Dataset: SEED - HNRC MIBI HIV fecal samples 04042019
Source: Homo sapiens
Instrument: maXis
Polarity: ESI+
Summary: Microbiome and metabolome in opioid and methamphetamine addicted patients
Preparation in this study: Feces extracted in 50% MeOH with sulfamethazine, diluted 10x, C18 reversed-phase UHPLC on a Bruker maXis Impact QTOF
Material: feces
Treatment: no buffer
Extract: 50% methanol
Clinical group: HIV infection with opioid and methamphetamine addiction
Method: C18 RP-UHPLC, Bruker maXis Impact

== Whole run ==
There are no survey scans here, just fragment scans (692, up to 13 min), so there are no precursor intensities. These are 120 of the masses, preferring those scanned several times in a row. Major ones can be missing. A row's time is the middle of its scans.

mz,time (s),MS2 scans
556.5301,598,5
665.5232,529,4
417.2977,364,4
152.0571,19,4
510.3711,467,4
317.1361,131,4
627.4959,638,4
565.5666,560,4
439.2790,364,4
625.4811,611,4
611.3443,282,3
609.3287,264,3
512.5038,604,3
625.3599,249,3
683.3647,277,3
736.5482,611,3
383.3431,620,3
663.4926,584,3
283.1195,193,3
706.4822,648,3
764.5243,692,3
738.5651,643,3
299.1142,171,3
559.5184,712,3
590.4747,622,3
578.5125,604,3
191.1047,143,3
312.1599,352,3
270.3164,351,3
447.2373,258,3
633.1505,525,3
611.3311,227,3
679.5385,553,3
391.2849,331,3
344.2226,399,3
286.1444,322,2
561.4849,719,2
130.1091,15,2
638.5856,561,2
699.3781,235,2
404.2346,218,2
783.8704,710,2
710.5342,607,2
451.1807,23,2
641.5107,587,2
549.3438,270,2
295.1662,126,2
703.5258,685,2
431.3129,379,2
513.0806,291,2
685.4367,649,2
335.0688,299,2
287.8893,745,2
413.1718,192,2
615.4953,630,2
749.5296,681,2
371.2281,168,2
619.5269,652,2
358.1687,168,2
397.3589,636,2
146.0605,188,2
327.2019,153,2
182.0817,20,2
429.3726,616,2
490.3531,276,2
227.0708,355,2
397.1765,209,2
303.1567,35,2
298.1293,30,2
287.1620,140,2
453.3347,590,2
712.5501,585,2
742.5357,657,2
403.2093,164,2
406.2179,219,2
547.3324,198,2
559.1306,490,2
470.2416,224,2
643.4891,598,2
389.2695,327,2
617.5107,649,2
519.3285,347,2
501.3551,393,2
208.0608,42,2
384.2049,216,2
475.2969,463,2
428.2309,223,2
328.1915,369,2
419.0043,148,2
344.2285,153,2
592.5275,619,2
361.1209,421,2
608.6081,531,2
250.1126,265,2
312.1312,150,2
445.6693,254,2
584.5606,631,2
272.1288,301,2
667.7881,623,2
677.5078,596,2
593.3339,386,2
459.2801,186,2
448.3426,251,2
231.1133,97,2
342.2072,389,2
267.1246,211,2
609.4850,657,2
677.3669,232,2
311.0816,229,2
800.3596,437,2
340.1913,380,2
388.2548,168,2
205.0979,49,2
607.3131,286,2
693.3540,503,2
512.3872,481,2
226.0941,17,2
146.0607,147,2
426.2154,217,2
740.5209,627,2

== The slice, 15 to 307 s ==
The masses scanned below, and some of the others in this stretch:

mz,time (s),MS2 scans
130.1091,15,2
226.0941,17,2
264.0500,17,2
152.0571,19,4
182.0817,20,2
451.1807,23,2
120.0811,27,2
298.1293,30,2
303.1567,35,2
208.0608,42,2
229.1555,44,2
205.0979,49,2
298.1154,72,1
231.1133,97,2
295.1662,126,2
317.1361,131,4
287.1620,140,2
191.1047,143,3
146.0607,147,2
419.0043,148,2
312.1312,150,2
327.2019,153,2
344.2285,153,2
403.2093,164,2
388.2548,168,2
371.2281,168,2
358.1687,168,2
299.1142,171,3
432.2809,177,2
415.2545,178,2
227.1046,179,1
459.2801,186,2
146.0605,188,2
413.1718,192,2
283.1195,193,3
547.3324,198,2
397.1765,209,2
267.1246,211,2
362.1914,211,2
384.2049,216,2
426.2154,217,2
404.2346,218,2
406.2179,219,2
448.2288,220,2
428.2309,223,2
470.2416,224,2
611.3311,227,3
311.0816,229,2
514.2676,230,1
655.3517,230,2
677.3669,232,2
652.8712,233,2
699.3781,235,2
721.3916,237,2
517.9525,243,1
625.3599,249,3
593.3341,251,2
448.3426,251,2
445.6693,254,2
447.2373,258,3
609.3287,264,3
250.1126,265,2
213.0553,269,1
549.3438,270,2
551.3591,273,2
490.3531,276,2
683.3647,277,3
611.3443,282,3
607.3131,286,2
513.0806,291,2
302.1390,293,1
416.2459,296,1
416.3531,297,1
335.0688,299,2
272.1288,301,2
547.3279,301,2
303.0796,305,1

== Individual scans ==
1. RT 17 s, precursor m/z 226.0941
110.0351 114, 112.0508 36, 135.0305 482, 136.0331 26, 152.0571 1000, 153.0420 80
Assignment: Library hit: Acyclovir; C8H11N5O3; [M+H]+; Nc1nc2c(ncn2COCCO)c(=O)[nH]1. Isomers are not excluded.
Peak assignments: 110.0351: C4H4N3O+; 135.0305: C5H3N4O+; 152.0571: C5H6N5O+ protonated guanine; 153.0420: C5H5N4O2+

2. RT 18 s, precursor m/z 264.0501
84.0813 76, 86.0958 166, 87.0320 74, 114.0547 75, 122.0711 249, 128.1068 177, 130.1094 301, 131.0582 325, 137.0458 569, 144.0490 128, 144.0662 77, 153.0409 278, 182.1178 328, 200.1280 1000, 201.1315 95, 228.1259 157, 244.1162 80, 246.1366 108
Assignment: Comes out with scan 1, and together they fit one molecule, C8H11N5O3, as [M+H]+ there and [M+K]+ here. So this ion is probably C8H11KN5O3+.

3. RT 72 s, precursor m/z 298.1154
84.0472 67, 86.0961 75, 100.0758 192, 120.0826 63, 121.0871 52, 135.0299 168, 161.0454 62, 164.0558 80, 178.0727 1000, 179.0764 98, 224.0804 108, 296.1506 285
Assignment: Best ion formula, uncertain: C11H16N5O5+. (p = 0.76).
Peak assignments: 86.0961: C5H12N+; 100.0758: C5H10NO+; 121.0871: C5H13O3+; 164.0558: C5H10NO5+; 178.0727: C7H8N5O+; 224.0804: C10H12N2O4+•

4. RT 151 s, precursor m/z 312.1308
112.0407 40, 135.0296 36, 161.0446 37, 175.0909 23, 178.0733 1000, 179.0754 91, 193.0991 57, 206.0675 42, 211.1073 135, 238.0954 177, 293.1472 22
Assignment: Not annotated.

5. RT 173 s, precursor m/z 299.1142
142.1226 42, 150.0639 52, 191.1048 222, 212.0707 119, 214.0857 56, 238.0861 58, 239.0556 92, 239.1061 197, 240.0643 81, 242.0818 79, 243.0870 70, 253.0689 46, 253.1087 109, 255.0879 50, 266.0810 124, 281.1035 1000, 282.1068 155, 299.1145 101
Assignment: Likely formula C15H14N4O3 ([M+H]+, ion C15H15N4O3+). (p = 0.87).
Peak assignments: 212.0707: C13H10NO2+; 239.1061: C14H13N3O+•; 242.0818: C14H12NO3+; 243.0870: C12H11N4O2+; 253.1087: C14H13N4O+; 255.0879: C13H11N4O2+; 266.0810: C14H10N4O2+•; 281.1035: C15H13N4O2+; 299.1145: C15H15N4O3+ (precursor)
Ranked candidates for C15H14N4O3 [M+H]+: O=C1Nc2c(CO)ccnc2N(C2CC2)c2ncc(O)cc21 (in silico) (0.11); O=C1Nc2c(ncc(O)c2CO)N(C2CC2)c2ncccc21 (in silico) (0.05); O=C1Nc2c(CO)ccnc2N(C2CC2O)c2ncccc21 (in silico) (0.04); none of these (0.80)

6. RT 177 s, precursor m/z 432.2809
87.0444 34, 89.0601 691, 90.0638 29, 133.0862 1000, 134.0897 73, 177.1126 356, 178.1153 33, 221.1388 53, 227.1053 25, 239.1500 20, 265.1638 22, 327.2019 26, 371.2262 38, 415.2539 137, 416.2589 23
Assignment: [M+NH4]+ of C18H38O10, probably Nonaethylene glycol, OCCOCCOCCOCCOCCOCCOCCOCCOCCO. (p = 0.88). Likely class: Organooxygen compounds.
Peak assignments: 89.0601: C4H9O2+; 133.0862: C6H13O3+; 177.1126: C8H17O4+; 221.1388: C10H21O5+; 415.2539: C18H39O10+
Ranked candidates for C18H38O10 [M+NH4]+: Nonaethylene glycol, OCCOCCOCCOCCOCCOCCOCCOCCOCCO (0.88); none of these (0.12)

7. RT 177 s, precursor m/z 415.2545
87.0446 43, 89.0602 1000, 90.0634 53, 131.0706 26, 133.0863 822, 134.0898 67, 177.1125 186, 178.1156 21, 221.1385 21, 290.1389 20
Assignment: Elutes with scan 6, and together they fit one molecule, C18H38O10, as [M+NH4]+ there and [M+H]+ here. Nonaethylene glycol, C18H38O10, [M+H]+, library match (level 2). SMILES OCCOCCOCCOCCOCCOCCOCCOCCOCCO.
Peak assignments: 87.0446: C4H7O2+; 89.0602: C4H9O2+; 131.0706: C6H11O3+; 133.0863: C6H13O3+; 177.1125: C8H17O4+; 221.1385: C10H21O5+

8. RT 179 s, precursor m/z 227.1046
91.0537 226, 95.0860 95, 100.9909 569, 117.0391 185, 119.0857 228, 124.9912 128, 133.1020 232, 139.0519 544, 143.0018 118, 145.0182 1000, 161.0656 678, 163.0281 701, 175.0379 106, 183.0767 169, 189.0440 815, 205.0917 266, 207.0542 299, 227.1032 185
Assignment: By mass alone: 133.1020 C10H13+, 119.0857 C9H11+, 95.0860 C7H11+, 91.0537 C7H7+.

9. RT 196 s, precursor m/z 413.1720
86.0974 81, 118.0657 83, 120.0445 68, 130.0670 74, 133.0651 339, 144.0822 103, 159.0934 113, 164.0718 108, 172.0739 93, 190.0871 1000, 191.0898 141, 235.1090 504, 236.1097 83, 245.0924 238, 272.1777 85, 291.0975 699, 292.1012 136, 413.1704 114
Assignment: Likely formula C22H24N2O6 ([M+H]+, ion C22H25N2O6+). (p = 0.88).
Peak assignments: 86.0974: C5H12N+; 118.0657: C8H8N+; 120.0445: C7H6NO+; 133.0651: C9H9O+; 164.0718: C9H10NO2+; 190.0871: C11H12NO2+; 235.1090: C12H15N2O3+; 245.0924: C13H13N2O3+; 291.0975: C14H15N2O5+
Ranked candidates for C22H24N2O6 [M+H]+: O=C(O)CN1C(=O)C(NC(CC(O)c2ccccc2)C(=O)O)CCc2ccccc21 (in silico) (0.21); none of these (0.79)

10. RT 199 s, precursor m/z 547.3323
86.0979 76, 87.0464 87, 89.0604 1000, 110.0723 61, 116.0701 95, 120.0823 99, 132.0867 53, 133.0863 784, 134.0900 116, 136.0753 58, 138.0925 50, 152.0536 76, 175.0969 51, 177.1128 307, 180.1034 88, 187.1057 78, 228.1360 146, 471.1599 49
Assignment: [M+H]+ of C24H50O13, probably dodecaethylene glycol, OCCOCCOCCOCCOCCOCCOCCOCCOCCOCCOCCOCCO. (p = 0.81).
Peak assignments: 89.0604: C4H9O2+; 133.0863: C6H13O3+; 175.0969: C8H15O4+; 177.1128: C8H17O4+
Ranked candidates for C24H50O13 [M+H]+: dodecaethylene glycol, OCCOCCOCCOCCOCCOCCOCCOCCOCCOCCOCCOCCO (0.81); OCCOCCOCCOCCOCCOCCCCOCCOCCOCCOCCOCCOO (0.04); none of these (0.15)

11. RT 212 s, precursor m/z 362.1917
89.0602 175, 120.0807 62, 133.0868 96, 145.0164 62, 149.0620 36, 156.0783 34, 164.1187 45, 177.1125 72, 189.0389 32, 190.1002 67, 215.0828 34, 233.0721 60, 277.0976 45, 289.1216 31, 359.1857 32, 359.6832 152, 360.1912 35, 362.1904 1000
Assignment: By mass alone: 133.0868 C6H13O3+, 120.0807 C8H10N+, 89.0602 C4H9O2+.

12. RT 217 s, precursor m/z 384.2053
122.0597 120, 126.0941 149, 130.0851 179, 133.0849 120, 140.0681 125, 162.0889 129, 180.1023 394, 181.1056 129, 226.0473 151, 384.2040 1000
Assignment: Best ion formula, uncertain: C23H27N3NaO+. A better scan would help confirm this.

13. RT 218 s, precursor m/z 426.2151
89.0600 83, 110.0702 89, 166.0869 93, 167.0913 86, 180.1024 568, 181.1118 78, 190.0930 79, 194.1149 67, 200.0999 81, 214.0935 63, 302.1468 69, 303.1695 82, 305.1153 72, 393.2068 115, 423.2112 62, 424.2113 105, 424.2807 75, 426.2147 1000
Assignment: Likely formula C22H27N5O4 ([M+H]+, ion C22H28N5O4+). A better scan would help confirm this. (p = 0.70).
Peak assignments: 166.0869: C9H12NO2+; 180.1024: C10H14NO2+; 190.0930: C5H12N5O3+; 194.1149: C6H16N3O4+; 214.0935: C7H12N5O3+; 305.1153: C18H15N3O2+•

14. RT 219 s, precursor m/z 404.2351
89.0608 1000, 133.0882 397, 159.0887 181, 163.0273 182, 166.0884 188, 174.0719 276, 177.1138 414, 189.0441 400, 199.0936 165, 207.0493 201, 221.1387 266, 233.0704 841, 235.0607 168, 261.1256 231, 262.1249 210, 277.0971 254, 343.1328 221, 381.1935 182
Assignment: By mass alone: 89.0608 C4H9O2+.

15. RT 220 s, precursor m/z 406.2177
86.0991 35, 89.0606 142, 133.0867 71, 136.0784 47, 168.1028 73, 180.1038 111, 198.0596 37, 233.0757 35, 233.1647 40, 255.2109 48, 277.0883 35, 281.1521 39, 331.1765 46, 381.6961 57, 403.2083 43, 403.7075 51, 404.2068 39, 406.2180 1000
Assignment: By mass alone: 133.0867 C6H13O3+, 89.0606 C4H9O2+.

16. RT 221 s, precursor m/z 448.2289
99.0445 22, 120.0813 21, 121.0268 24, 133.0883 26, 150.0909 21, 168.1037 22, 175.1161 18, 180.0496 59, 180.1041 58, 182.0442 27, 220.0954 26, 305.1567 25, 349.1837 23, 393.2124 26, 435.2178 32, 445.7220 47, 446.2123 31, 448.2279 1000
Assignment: By mass alone: 120.0813 C8H10N+, 99.0445 C5H7O2+.

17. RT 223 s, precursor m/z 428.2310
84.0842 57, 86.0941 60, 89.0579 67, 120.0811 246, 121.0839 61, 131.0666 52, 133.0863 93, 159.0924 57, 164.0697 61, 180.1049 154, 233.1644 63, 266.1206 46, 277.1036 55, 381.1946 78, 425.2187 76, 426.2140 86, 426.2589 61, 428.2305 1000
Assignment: By mass alone: 159.0924 C10H11N2+, 120.0811 C8H10N+.

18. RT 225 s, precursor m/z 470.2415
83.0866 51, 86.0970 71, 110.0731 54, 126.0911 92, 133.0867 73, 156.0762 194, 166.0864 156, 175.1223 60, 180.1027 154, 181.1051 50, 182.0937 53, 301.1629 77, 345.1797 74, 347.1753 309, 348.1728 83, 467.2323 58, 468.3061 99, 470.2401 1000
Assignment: By mass alone: 133.0867 C6H13O3+, 86.0970 C5H12N+, 83.0866 C6H11+.

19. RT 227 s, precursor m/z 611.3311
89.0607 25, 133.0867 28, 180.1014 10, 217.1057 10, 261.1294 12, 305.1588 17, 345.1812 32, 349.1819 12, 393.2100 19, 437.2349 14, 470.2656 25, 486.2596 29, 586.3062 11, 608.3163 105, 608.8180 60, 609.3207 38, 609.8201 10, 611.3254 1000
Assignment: By mass alone: 133.0867 C6H13O3+, 89.0607 C4H9O2+.

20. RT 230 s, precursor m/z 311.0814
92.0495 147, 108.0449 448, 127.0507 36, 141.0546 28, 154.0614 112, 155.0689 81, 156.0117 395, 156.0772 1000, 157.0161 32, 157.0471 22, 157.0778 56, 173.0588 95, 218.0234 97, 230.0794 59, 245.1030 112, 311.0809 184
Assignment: [M+H]+ of C12H14N4O4S, probably Sulfadimethoxine, COc1cc(NS(=O)(=O)c2ccc(N)cc2)nc(OC)n1. (p = 0.79).
Peak assignments: 92.0495: C6H6N+; 108.0449: C6H6NO+; 154.0614: C6H8N3O2+; 156.0117: C6H6NO2S+; 156.0772: C6H10N3O2+; 218.0234: C6H8N3O4S+; 245.1030: C12H13N4O2+; 311.0809: C12H15N4O4S+ (precursor)
Ranked candidates for C12H14N4O4S [M+H]+: Sulfadimethoxine, COc1cc(NS(=O)(=O)c2ccc(N)cc2)nc(OC)n1 (0.79); sulphamoprine, COc1cc(OC)nc(NS(=O)(=O)c2ccc(N)cc2)n1 (0.09); Sulfadoxine, COc1ncnc(NS(=O)(=O)c2ccc(N)cc2)c1OC (0.05); none of these (0.07)

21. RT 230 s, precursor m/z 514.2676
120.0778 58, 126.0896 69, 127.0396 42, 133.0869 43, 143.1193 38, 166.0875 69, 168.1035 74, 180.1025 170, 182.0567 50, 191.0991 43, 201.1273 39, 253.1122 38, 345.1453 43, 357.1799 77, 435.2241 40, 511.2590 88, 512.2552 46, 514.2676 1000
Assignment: By mass alone: 166.0875 C9H12NO2+, 133.0869 C6H13O3+, 127.0396 C6H7O3+.

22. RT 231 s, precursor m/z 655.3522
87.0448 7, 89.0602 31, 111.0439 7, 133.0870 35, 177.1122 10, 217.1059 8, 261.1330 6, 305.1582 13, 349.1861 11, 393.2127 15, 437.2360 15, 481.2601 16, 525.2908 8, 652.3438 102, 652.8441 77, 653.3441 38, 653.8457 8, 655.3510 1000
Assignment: By mass alone: 133.0870 C6H13O3+, 89.0602 C4H9O2+, 87.0448 C4H7O2+.

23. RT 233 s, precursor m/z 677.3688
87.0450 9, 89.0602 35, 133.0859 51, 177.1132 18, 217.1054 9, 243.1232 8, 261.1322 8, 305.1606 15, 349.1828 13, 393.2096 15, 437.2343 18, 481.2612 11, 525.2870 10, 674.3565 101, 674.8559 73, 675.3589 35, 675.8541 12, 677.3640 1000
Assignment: By mass alone: 89.0602 C4H9O2+, 87.0450 C4H7O2+.

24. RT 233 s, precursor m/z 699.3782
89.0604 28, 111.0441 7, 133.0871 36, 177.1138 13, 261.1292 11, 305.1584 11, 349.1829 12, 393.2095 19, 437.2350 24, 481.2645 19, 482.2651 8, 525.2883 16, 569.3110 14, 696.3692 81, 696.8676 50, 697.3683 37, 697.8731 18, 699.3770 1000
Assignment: By mass alone: 133.0871 C6H13O3+, 89.0604 C4H9O2+.

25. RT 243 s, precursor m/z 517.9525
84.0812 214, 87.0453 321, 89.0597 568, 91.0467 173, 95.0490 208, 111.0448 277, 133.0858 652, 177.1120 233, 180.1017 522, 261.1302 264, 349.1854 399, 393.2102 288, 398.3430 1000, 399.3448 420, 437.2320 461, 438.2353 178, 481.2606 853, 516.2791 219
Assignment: By mass alone: 111.0448 C6H7O2+, 89.0597 C4H9O2+, 84.0812 C5H10N+.

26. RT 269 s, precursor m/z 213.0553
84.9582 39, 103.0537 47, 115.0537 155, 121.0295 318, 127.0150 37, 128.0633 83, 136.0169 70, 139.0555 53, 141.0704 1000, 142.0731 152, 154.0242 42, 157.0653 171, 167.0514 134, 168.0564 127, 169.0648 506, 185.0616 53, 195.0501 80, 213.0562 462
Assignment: [M+H]+ of C13H8O3, probably urolithin B, O=c1oc2cc(O)ccc2c2ccccc12. (p = 0.82). Likely class: Coumarins and derivatives.
Peak assignments: 115.0537: C9H7+; 121.0295: C7H5O2+; 139.0555: C11H7+; 141.0704: C11H9+; 157.0653: C11H9O+; 169.0648: C12H9O+; 213.0562: C13H9O3+ (precursor)
Ranked candidates for C13H8O3 [M+H]+: urolithin B, O=c1oc2cc(O)ccc2c2ccccc12 (0.82); 4-hydroxybenzo[c]chromen-6-one, O=c1oc2c(O)cccc2c2ccccc12 (0.04); none of these (0.14)

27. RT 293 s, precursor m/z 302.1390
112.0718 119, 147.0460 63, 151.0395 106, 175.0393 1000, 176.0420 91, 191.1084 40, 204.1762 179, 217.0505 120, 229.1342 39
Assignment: Ranked ion formulas (unconfirmed): C17H20NO4+, score 0.74. The first would be C17H19NO4 as [M+H]+. Under C17H20NO4+: fragment formulas: 217.0505 C12H9O4+, 175.0393 C10H7O3+, 151.0395 C8H7O3+.

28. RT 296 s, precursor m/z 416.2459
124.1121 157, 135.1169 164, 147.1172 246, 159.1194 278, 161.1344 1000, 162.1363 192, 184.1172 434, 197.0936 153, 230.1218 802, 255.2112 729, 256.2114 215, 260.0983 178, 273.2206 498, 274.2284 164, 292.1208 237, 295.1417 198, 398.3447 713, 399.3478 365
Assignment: By mass alone: 147.1172 C11H15+, 135.1169 C10H15+, 124.1121 C8H14N+.

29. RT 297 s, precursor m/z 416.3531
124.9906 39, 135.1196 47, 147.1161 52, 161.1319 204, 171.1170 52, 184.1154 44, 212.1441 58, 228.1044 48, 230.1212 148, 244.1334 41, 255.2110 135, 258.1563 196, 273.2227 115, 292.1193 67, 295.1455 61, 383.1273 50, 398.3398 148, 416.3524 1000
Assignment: [M+H]+ of C27H45NO2; a weak lead is Tomatidine, CC1CCC2(NC1)OC1CC3C4CCC5CC(O)CCC5(C)C4CCC3(C)C1C2C or something close to it.

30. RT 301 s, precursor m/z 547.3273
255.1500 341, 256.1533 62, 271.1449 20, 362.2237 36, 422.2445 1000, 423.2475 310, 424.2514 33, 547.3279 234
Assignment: Likely formula C32H42N4O4 ([M+H]+, ion C32H43N4O4+). (p = 0.80).
Peak assignments: 255.1500: C16H19N2O+; 422.2445: C25H32N3O3+; 547.3279: C32H43N4O4+ (precursor)

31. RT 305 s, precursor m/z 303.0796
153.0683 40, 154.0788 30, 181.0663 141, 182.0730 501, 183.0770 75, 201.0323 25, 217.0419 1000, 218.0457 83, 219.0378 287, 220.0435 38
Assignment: Best ion formula, uncertain: C17H16ClO3+. (p = 0.77).
Peak assignments: 182.0730: C13H10O+•; 217.0419: C13H10ClO+

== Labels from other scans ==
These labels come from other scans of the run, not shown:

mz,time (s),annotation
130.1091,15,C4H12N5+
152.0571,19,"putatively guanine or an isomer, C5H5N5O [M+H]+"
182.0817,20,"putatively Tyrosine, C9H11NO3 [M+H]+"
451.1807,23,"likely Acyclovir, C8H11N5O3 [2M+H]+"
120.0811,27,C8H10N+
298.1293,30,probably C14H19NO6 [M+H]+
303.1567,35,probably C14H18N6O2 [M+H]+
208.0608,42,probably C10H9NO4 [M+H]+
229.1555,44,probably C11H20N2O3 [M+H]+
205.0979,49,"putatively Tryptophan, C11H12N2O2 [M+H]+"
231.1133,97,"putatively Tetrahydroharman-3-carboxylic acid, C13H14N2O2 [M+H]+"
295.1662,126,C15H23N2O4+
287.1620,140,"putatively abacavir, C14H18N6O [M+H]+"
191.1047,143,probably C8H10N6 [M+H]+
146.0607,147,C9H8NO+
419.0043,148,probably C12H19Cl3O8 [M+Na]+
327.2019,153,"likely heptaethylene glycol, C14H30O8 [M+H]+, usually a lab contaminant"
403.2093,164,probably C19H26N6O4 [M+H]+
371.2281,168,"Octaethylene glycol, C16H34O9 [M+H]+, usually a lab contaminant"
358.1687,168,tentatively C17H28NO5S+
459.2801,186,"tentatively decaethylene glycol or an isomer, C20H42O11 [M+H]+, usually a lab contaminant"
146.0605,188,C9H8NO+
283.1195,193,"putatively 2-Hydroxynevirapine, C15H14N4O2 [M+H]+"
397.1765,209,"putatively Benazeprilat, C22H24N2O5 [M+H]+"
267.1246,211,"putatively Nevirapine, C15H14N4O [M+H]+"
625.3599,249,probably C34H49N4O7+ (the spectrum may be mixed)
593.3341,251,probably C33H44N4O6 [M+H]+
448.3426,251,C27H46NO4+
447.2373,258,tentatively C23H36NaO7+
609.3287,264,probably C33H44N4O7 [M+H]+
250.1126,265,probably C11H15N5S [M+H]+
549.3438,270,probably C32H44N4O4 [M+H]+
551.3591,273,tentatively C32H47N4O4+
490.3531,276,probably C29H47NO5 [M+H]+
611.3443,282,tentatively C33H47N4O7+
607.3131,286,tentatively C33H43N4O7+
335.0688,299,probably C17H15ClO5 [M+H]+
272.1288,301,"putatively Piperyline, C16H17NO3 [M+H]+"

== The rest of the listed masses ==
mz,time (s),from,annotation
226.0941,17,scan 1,"putatively Acyclovir, C8H11N5O3 [M+H]+"
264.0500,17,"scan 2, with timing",probably [M+K]+ of the molecule that gives 226.0941 (putatively Acyclovir)
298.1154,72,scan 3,tentatively C11H16N5O5+
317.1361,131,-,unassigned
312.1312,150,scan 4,unassigned
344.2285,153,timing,"probably [M+NH4]+ of the molecule that gives 327.2019 (likely heptaethylene glycol), usually a lab contaminant"
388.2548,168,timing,"probably [M+NH4]+ of the molecule that gives 371.2281 (Octaethylene glycol), usually a lab contaminant"
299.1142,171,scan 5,probably C15H14N4O3 [M+H]+
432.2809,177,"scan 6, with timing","probably [M+NH4]+ of the molecule that gives 415.2545 (putatively Nonaethylene glycol), usually a lab contaminant"
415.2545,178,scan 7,"putatively Nonaethylene glycol, C18H38O10 [M+H]+, usually a lab contaminant"
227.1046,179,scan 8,unassigned
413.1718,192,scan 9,probably C22H24N2O6 [M+H]+
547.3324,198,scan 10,"likely dodecaethylene glycol, C24H50O13 [M+H]+, usually a lab contaminant"
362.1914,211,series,"probably a PEG-type polymer or detergent, one of a series 44.026 Da apart in neutral mass"
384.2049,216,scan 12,tentatively C23H27N3NaO+
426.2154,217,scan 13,probably C22H27N5O4 [M+H]+
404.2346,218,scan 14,unassigned
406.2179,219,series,"probably a PEG-type polymer or detergent, one of a series 44.026 Da apart in neutral mass"
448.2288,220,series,"probably a PEG-type polymer or detergent, one of a series 44.026 Da apart in neutral mass"
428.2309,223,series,"probably a PEG-type polymer or detergent, one of a series 44.026 Da apart in neutral mass"
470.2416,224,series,"probably a PEG-type polymer or detergent, one of a series 44.026 Da apart in neutral mass"
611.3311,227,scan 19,unassigned
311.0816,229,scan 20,"likely Sulfadimethoxine, C12H14N4O4S [M+H]+, often an added standard"
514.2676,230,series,"probably a PEG-type polymer or detergent, one of a series 44.026 Da apart in neutral mass"
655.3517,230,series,"probably a PEG-type polymer or detergent, one of a series 44.026 Da apart in neutral mass"
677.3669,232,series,"probably a PEG-type polymer or detergent, one of a series 44.026 Da apart in neutral mass"
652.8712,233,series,"probably a PEG-type polymer or detergent, one of a series 44.026 Da apart in neutral mass"
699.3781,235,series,"probably a PEG-type polymer or detergent, one of a series 44.026 Da apart in neutral mass"
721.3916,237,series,"probably a PEG-type polymer or detergent, one of a series 44.026 Da apart in neutral mass"
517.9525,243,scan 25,unassigned
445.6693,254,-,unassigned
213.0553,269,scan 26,"likely urolithin B, C13H8O3 [M+H]+"
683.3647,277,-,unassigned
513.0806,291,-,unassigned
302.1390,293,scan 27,unassigned
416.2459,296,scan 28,unassigned
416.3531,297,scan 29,"tentatively Tomatidine or an isomer, C27H45NO2 [M+H]+"
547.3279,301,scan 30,probably C32H42N4O4 [M+H]+
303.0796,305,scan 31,tentatively C17H16ClO3+

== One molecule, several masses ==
- At 17 s, 2 masses probably come from one molecule, putatively Acyclovir (C8H11N5O3): 226.0941 [M+H]+ and 264.0500 [M+K]+.
- At 153 s, 2 masses probably come from one molecule, likely heptaethylene glycol (C14H30O8), usually a lab contaminant: 327.2019 [M+H]+ and 344.2285 [M+NH4]+.
- At 168 s, 2 masses probably come from one molecule, Octaethylene glycol (C16H34O9), usually a lab contaminant: 371.2281 [M+H]+ and 388.2548 [M+NH4]+.
- At 178 s, 2 masses probably come from one molecule, putatively Nonaethylene glycol (C18H38O10), usually a lab contaminant: 415.2545 [M+H]+ and 432.2809 [M+NH4]+.